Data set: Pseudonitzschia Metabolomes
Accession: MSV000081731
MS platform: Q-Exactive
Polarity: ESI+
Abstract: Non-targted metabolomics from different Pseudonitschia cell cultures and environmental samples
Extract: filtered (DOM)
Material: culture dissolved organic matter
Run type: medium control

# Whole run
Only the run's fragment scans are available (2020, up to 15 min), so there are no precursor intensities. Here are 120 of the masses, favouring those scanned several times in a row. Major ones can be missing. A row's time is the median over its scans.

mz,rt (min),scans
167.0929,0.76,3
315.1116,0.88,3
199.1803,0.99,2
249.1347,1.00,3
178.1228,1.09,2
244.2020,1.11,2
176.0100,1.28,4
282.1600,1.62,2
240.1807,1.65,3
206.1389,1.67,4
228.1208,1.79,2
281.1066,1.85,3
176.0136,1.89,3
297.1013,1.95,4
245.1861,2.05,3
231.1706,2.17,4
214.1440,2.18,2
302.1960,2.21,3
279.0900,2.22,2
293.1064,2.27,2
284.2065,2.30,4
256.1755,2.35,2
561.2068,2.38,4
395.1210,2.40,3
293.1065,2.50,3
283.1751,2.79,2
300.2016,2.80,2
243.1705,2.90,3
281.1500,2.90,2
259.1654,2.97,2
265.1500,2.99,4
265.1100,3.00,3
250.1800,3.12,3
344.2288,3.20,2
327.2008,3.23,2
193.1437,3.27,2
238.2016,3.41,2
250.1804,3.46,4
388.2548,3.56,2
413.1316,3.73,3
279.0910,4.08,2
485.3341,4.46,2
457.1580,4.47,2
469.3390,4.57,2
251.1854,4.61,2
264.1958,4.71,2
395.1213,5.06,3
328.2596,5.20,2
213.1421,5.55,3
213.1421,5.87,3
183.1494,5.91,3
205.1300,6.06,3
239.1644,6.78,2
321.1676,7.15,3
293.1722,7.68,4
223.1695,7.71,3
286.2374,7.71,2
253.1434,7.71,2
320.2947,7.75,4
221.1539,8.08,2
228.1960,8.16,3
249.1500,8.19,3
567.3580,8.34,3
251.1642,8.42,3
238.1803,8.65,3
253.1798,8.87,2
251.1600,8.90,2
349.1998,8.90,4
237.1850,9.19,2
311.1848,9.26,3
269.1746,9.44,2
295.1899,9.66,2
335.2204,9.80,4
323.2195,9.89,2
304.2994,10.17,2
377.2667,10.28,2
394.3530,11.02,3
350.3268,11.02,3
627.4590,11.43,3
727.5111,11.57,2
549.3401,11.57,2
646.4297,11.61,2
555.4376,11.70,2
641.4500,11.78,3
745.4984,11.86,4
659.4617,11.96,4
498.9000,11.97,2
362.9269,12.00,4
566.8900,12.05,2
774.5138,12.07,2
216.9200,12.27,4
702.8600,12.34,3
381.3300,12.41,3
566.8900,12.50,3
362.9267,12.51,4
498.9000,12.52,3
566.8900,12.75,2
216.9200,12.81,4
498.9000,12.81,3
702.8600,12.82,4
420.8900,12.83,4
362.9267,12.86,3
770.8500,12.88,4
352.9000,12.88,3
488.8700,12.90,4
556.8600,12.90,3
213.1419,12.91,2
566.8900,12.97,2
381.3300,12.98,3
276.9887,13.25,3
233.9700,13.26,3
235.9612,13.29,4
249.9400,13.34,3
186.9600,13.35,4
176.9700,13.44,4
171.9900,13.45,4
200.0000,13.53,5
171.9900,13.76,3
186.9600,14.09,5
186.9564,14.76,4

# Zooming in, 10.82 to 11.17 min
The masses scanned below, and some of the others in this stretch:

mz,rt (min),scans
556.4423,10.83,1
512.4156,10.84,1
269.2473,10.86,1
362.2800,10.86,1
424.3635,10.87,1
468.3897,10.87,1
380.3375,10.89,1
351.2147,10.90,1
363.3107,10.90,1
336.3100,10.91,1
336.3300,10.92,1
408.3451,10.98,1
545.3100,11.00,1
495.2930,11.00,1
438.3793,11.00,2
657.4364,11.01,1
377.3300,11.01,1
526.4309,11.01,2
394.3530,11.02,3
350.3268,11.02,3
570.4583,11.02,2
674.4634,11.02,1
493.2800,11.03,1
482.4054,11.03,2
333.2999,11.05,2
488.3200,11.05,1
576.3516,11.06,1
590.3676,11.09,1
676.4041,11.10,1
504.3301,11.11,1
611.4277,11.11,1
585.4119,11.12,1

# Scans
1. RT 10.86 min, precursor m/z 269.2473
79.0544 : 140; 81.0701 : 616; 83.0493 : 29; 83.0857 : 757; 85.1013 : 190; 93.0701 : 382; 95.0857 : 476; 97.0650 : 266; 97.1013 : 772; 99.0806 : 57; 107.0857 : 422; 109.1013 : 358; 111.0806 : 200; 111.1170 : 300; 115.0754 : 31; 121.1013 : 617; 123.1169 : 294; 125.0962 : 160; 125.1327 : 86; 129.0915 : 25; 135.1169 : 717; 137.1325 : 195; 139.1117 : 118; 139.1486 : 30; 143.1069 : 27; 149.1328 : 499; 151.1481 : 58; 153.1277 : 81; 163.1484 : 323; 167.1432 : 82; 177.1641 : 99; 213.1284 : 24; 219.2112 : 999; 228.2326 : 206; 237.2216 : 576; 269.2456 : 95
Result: The ion is C17H33O2+. (p = 1.00). Class: Fatty Acyls.
Annotated peaks:
  79.0544: C6H7+
  81.0701: C6H9+ (C11H24O2 lost)
  83.0857: C6H11+ (C11H22O2 lost)
  85.1013: C6H13+ (C11H20O2 lost)
  93.0701: C7H9+
  95.0857: C7H11+ (C10H22O2 lost)
  97.0650: C6H9O+ (C11H24O lost)
  97.1013: C7H13+ (C10H20O2 lost)
  99.0806: C6H11O+ (C11H22O lost)
  107.0857: C8H11+
  109.1013: C8H13+ (C9H20O2 lost)
  111.0806: C7H11O+ (C10H22O lost)
  111.1170: C8H15+ (C9H18O2 lost)
  121.1013: C9H13+
  123.1169: C9H15+ (C8H18O2 lost)
  125.0962: C8H13O+ (C9H20O lost)
  125.1327: C9H17+ (C8H16O2 lost)
  135.1169: C10H15+
  137.1325: C10H17+ (C7H16O2 lost)
  139.1117: C9H15O+ (C8H18O lost)
  151.1481: C11H19+ (C6H14O2 lost)
  153.1277: C10H17O+ (C7H16O lost)
  167.1432: C11H19O+ (C6H14O lost)
  219.2112: C16H27+
  237.2216: C16H29O+ (CH4O lost)
  269.2456: C17H33O2+ precursor

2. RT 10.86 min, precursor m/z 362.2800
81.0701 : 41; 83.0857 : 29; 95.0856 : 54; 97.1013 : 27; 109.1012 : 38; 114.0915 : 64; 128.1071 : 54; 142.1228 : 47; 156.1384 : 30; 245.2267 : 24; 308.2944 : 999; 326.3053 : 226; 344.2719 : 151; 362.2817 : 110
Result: By mass alone: 128.1071 C7H14NO+, 114.0915 C6H12NO+, 95.0856 C7H11+. No formula scored well. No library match.

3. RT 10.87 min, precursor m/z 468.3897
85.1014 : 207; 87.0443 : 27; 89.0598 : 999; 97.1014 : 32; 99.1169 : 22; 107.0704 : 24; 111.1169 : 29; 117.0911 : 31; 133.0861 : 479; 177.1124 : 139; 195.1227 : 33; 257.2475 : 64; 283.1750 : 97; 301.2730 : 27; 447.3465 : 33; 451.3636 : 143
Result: Ion C24H54NO7+, likely [M+NH4]+ of C24H50O7; structure open. (p = 0.82). Class: Organooxygen compounds.
Annotated peaks:
  85.1014: C6H13+
  257.2475: C16H33O2+
  283.1750: C12H27O7+ (C12H27N lost)
  451.3636: C24H51O7+ (NH3 lost)
Ranked candidates for C24H50O7 [M+NH4]+:
  Hexaethylene glycol monododecyl ether, CCCCCCCCCCCCOCCOCCOCCOCCOCCOCCO (38%)
  CCCCCCCCCCC(C)OCCOCCOCCOCCOCCOCCO (in silico) (5%)
  none of these (57%)

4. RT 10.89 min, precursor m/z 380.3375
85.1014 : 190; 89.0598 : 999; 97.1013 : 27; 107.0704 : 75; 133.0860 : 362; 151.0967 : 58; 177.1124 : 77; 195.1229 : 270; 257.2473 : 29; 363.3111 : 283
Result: Likely 3,6,9,12-Tetraoxatetracosan-1-ol, CCCCCCCCCCCCOCCOCCOCCOCCO or a close isomer (C20H42O5, [M+NH4]+). (p = 0.83). Class: Organooxygen compounds.
Annotated peaks:
  85.1014: C6H13+
  107.0704: C4H11O3+
  151.0967: C6H15O4+
  195.1229: C8H19O5+ (C12H27N lost)
  363.3111: C20H43O5+ (NH3 lost)

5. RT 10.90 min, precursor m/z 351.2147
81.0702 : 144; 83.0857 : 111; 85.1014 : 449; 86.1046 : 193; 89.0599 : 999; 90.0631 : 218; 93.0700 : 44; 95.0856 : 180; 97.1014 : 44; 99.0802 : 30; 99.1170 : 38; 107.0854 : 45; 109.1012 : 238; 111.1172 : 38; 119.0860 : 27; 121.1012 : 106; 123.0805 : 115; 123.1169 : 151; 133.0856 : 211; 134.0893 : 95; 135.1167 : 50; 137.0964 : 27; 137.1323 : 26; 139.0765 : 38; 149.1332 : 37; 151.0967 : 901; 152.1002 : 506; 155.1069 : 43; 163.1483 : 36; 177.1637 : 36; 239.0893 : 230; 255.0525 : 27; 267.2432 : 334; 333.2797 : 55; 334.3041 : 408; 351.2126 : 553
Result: Ion formula probably C18H32NaO5+. This ion alone may not settle the call. (p = 0.64).
Annotated peaks:
  81.0702: C6H9+
  83.0857: C6H11+
  85.1014: C6H13+
  93.0700: C7H9+
  95.0856: C7H11+
  97.1014: C7H13+
  107.0854: C8H11+
  109.1012: C8H13+
  121.1012: C9H13+
  123.0805: C8H11O+
  123.1169: C9H15+
  135.1167: C10H15+
  151.0967: C6H15O4+
  155.1069: C9H15O2+ (C9H17NaO3 lost)
  239.0893: C10H16NaO5+ (C8H16 lost)
  351.2126: C18H32NaO5+ precursor

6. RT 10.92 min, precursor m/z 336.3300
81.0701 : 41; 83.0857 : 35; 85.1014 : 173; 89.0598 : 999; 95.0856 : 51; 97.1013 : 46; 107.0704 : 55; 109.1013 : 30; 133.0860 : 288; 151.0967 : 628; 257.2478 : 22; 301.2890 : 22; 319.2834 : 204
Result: By mass alone: 133.0860 C6H13O3+, 107.0704 C4H11O3+, 95.0856 C7H11+, 89.0598 C4H9O2+, 85.1014 C6H13+. No formula scored well. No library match.

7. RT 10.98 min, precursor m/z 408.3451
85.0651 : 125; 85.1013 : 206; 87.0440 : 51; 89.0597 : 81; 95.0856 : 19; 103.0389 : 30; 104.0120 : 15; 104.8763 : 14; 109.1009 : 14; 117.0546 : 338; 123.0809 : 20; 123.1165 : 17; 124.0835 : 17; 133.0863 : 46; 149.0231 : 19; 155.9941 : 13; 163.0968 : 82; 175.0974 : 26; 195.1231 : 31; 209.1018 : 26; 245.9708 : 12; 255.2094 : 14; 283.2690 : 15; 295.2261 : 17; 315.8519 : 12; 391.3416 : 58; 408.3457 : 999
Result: Ion C23H47NNaO3+, likely [M+Na]+ of C23H47NO3; structure open. (p = 0.80). Class: Fatty Acyls. This ion alone may not settle the call.
Annotated peaks:
  85.0651: C5H9O+
  85.1013: C6H13+
  87.0440: C4H7O2+
  95.0856: C7H11+
  103.0389: C4H7O3+
  109.1009: C8H13+
  117.0546: C5H9O3+
  123.0809: C8H11O+
  123.1165: C9H15+
  408.3457: C23H47NNaO3+ precursor

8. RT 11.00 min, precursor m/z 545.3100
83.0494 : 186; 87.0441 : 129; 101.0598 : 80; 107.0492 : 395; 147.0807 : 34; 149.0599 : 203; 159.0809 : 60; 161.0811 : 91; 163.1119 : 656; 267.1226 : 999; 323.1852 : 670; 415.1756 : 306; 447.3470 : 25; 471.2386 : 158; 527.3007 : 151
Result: [M+H]+ of C31H44O8, probably CC(C)(C)c1cc(CCC(=O)OCC(CO)(CO)COC(=O)CCc2ccc(O)c(C(C)(C)C)c2)ccc1O. (p = 0.72). Class: Benzene and substituted derivatives.
Annotated peaks:
  83.0494: C5H7O+
  87.0441: C4H7O2+
  101.0598: C5H9O2+
  107.0492: C7H7O+ hydroxybenzyl
  149.0599: C9H9O2+
  159.0809: C11H11O+
  161.0811: C7H13O4+
  163.1119: C11H15O+ from *Cc1ccc(O)c(C(C)(C)C)c1
  267.1226: C14H19O5+
  323.1852: C18H27O5+ from *CC(CO)(CO)COC(=O)CCc1ccc(O)c(C(C)(C)C)c1
  415.1756: C23H27O7+ (C8H18O lost)
  471.2386: C27H35O7+ (C4H10O lost)
  527.3007: C31H43O7+ (H2O lost)
Ranked candidates for C31H44O8 [M+H]+:
  CC(C)(C)c1cc(CCC(=O)OCC(CO)(CO)COC(=O)CCc2ccc(O)c(C(C)(C)C)c2)ccc1O (72%)
  none of these (28%)

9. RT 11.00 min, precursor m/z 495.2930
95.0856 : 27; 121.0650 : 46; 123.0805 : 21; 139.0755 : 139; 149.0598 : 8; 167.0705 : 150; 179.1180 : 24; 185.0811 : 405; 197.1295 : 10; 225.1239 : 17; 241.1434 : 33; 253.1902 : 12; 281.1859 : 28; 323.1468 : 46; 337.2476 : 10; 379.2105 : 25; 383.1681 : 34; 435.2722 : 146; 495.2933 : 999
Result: Ion C25H44NaO8+, likely [M+Na]+ of C25H44O8; structure open. (p = 0.73).
Annotated peaks:
  95.0856: C7H11+
  121.0650: C8H9O+
  123.0805: C8H11O+
  139.0755: C8H11O2+
  167.0705: C9H11O3+
  185.0811: C9H13O4+
  241.1434: C13H21O4+
  323.1468: C15H24NaO6+ (C10H20O2 lost)
  379.2105: C19H32NaO6+ (C6H12O2 lost)
  383.1681: C17H28NaO8+ (C8H16 lost)
  435.2722: C23H40NaO6+ (C2H4O2 lost)
  495.2933: C25H44NaO8+ precursor

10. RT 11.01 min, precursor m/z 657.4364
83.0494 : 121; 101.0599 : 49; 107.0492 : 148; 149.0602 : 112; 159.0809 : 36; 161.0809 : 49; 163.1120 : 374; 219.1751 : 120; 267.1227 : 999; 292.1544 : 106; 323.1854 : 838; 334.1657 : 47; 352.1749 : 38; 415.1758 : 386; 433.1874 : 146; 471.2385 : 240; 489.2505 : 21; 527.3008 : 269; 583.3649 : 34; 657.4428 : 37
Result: [M+H]+ of C39H60O8; best candidate, uncertain: CC(C)(C)c1cc(CCC(=O)OCC(CO)(CO)COC(=O)CCc2cc(C(C)(C)C)c(O)c(C(C)(C)C)c2)cc(C(C)(C)C)c1O. (p = 0.62). Class: Benzene and substituted derivatives.
Annotated peaks:
  83.0494: C5H7O+
  101.0599: C5H9O2+
  107.0492: C7H7O+
  149.0602: C9H9O2+
  161.0809: C7H13O4+
  163.1120: C11H15O+
  219.1751: C15H23O+
  267.1227: C14H19O5+
  323.1854: C18H27O5+
  415.1758: C23H27O7+
  433.1874: C23H29O8+
  471.2385: C27H35O7+ (C12H26O lost)
  527.3008: C31H43O7+ (C8H18O lost)
  657.4428: C39H61O8+ precursor
Ranked candidates for C39H60O8 [M+H]+:
  CC(C)(C)c1cc(CCC(=O)OCC(CO)(CO)COC(=O)CCc2cc(C(C)(C)C)c(O)c(C(C)(C)C)c2)cc(C(C)(C)C)c1O (62%)
  CC(C)(C)c1cc(CCC(=O)OCC(C)(COC(=O)CCc2cc(C(C)(C)C)c(O)c(C(C)(C)C)c2)C(O)O)cc(C(C)(C)C)c1O (7%)
  none of these (31%)

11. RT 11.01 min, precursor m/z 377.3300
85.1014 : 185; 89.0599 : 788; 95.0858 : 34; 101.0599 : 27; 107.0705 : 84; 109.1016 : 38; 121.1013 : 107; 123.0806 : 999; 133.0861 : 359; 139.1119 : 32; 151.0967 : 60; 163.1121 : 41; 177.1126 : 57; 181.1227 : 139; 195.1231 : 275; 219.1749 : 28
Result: By mass alone: 151.0967 C6H15O4+, 133.0861 C6H13O3+, 123.0806 C8H11O+, 121.1013 C9H13+, 107.0705 C4H11O3+, 89.0599 C4H9O2+, 85.1014 C6H13+. No formula scored well. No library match.

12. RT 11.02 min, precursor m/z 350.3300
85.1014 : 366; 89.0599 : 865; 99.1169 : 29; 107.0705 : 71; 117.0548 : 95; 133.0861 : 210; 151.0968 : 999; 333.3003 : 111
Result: By mass alone: 133.0861 C6H13O3+, 117.0548 C5H9O3+, 107.0705 C4H11O3+, 89.0599 C4H9O2+, 85.1014 C6H13+. No formula scored well. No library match.

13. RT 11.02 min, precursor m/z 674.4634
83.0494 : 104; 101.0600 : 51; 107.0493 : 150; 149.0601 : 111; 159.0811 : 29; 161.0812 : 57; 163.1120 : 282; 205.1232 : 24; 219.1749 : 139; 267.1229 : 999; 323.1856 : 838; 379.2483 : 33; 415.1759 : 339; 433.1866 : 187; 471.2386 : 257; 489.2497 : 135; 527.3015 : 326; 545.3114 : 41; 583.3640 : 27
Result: Appears at about the same time as scan 10, and together they fit one molecule, C39H60O8, as [M+H]+ there and [M+NH4]+ here. [M+NH4]+ of C39H60O8, probably CC(C)(C)c1cc(CCC(=O)OCC(CO)(CO)COC(=O)CCc2cc(C(C)(C)C)c(O)c(C(C)(C)C)c2)cc(C(C)(C)C)c1O. (p = 0.77). Class: Benzene and substituted derivatives.
Annotated peaks:
  83.0494: C5H7O+
  101.0600: C5H9O2+
  107.0493: C7H7O+ hydroxybenzyl
  149.0601: C9H9O2+
  161.0812: C7H13O4+
  163.1120: C11H15O+
  219.1749: C15H23O+ from *Cc1cc(C(C)(C)C)c(O)c(C(C)(C)C)c1
  267.1229: C14H19O5+
  323.1856: C18H27O5+
  433.1866: C23H29O8+
  489.2497: C27H37O8+ (C12H27N lost)
  545.3114: C31H45O8+ (C8H19N lost)
Ranked candidates for C39H60O8 [M+NH4]+:
  CC(C)(C)c1cc(CCC(=O)OCC(CO)(CO)COC(=O)CCc2cc(C(C)(C)C)c(O)c(C(C)(C)C)c2)cc(C(C)(C)C)c1O (77%)
  none of these (23%)

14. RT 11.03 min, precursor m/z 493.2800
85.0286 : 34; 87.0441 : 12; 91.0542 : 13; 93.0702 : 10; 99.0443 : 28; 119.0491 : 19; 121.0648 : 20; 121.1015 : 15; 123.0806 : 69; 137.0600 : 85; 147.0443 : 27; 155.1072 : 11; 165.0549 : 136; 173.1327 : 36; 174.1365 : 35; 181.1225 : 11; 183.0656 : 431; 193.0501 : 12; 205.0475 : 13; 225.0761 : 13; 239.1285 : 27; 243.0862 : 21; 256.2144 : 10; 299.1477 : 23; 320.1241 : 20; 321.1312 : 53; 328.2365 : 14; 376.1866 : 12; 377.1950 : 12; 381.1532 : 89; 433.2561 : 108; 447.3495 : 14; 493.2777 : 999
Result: By mass alone: 173.1327 C13H17+, 137.0600 C8H9O2+, 123.0806 C8H11O+, 99.0443 C5H7O2+, 85.0286 C4H5O2+. No formula scored well. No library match.

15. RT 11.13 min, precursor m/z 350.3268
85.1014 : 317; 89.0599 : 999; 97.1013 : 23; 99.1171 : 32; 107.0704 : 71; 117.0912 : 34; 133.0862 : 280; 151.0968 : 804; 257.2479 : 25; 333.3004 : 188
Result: [M+NH4]+ of C19H40O4; a weak lead is 2-[2-(2-tridecoxyethoxy)ethoxy]ethanol, CCCCCCCCCCCCCOCCOCCOCCO or something close to it. (p = 0.55). Class: Organooxygen compounds.
Annotated peaks:
  85.1014: C6H13+
  107.0704: C4H11O3+
  151.0968: C6H15O4+ (C13H29N lost)
  333.3004: C19H41O4+ (NH3 lost)

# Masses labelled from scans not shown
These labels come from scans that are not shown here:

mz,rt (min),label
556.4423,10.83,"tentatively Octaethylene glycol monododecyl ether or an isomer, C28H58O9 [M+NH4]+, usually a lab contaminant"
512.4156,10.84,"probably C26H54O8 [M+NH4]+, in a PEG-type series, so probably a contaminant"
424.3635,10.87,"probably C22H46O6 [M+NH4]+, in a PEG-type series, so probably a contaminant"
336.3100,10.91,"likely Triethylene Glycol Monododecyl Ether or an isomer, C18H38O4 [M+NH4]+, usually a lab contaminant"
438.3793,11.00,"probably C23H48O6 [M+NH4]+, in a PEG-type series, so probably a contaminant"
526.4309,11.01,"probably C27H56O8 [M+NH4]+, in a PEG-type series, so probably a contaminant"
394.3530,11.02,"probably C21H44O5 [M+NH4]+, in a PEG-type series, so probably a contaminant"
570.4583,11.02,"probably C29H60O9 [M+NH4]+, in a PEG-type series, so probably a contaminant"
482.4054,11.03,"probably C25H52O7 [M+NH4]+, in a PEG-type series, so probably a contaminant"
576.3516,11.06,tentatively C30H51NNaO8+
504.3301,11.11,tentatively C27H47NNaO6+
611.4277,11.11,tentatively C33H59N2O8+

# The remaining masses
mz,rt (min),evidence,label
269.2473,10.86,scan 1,C17H33O2+
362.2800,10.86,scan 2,unlabelled
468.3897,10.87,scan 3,"probably C24H50O7 [M+NH4]+, in a PEG-type series, so probably a contaminant"
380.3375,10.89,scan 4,"likely 3,6,9,12-Tetraoxatetracosan-1-ol or an isomer, C20H42O5 [M+NH4]+, usually a lab contaminant"
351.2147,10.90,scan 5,tentatively C18H32NaO5+
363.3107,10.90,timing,"probably [M+H]+ of the molecule that gives 380.3375 (likely 3,6,9,12-Tetraoxatetracosan-1-ol or an isomer), usually a lab contaminant"
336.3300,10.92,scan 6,unlabelled
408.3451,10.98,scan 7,probably C23H47NO3 [M+Na]+
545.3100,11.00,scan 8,"likely CC(C)(C)c1cc(CCC(=O)OCC(CO)(CO)COC(=O)CCc2ccc(O)c(C(C)(C)C)c2)ccc1O, C31H44O8 [M+H]+, usually a lab contaminant"
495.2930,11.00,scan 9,probably C25H44O8 [M+Na]+
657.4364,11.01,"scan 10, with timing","probably [M+H]+ of the molecule that gives 674.4634 (C39H60O8), usually a lab contaminant"
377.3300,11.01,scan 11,unlabelled
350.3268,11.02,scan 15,"tentatively 2-[2-(2-tridecoxyethoxy)ethoxy]ethanol or an isomer, C19H40O4 [M+NH4]+, usually a lab contaminant"
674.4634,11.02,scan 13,"likely CC(C)(C)c1cc(CCC(=O)OCC(CO)(CO)COC(=O)CCc2cc(C(C)(C)C)c(O)c(C(C)(C)C)c2)cc(C(C)(C)C)c1O, C39H60O8 [M+NH4]+, usually a lab contaminant"
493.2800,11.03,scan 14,unlabelled
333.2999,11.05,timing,"probably [M+H]+ of the molecule that gives 350.3268 (tentatively 2-[2-(2-tridecoxyethoxy)ethoxy]ethanol or an isomer), usually a lab contaminant"
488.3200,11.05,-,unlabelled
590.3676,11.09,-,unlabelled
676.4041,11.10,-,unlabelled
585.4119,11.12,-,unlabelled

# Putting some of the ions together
- At 10.89 min, 2 masses probably come from one molecule, likely 3,6,9,12-Tetraoxatetracosan-1-ol or an isomer (C20H42O5), usually a lab contaminant: 380.3375 [M+NH4]+ and 363.3107 [M+H]+.
- At 11.02 min, 2 masses probably come from one molecule, tentatively 2-[2-(2-tridecoxyethoxy)ethoxy]ethanol or an isomer (C19H40O4), usually a lab contaminant: 350.3268 [M+NH4]+ and 333.2999 [M+H]+.
- At 11.02 min, 2 masses probably come from one molecule, likely CC(C)(C)c1cc(CCC(=O)OCC(CO)(CO)COC(=O)CCc2cc(C(C)(C)C)c(O)c(C(C)(C)C)c2)cc(C(C)(C)C)c1O (C39H60O8), usually a lab contaminant: 674.4634 [M+NH4]+ and 657.4364 [M+H]+.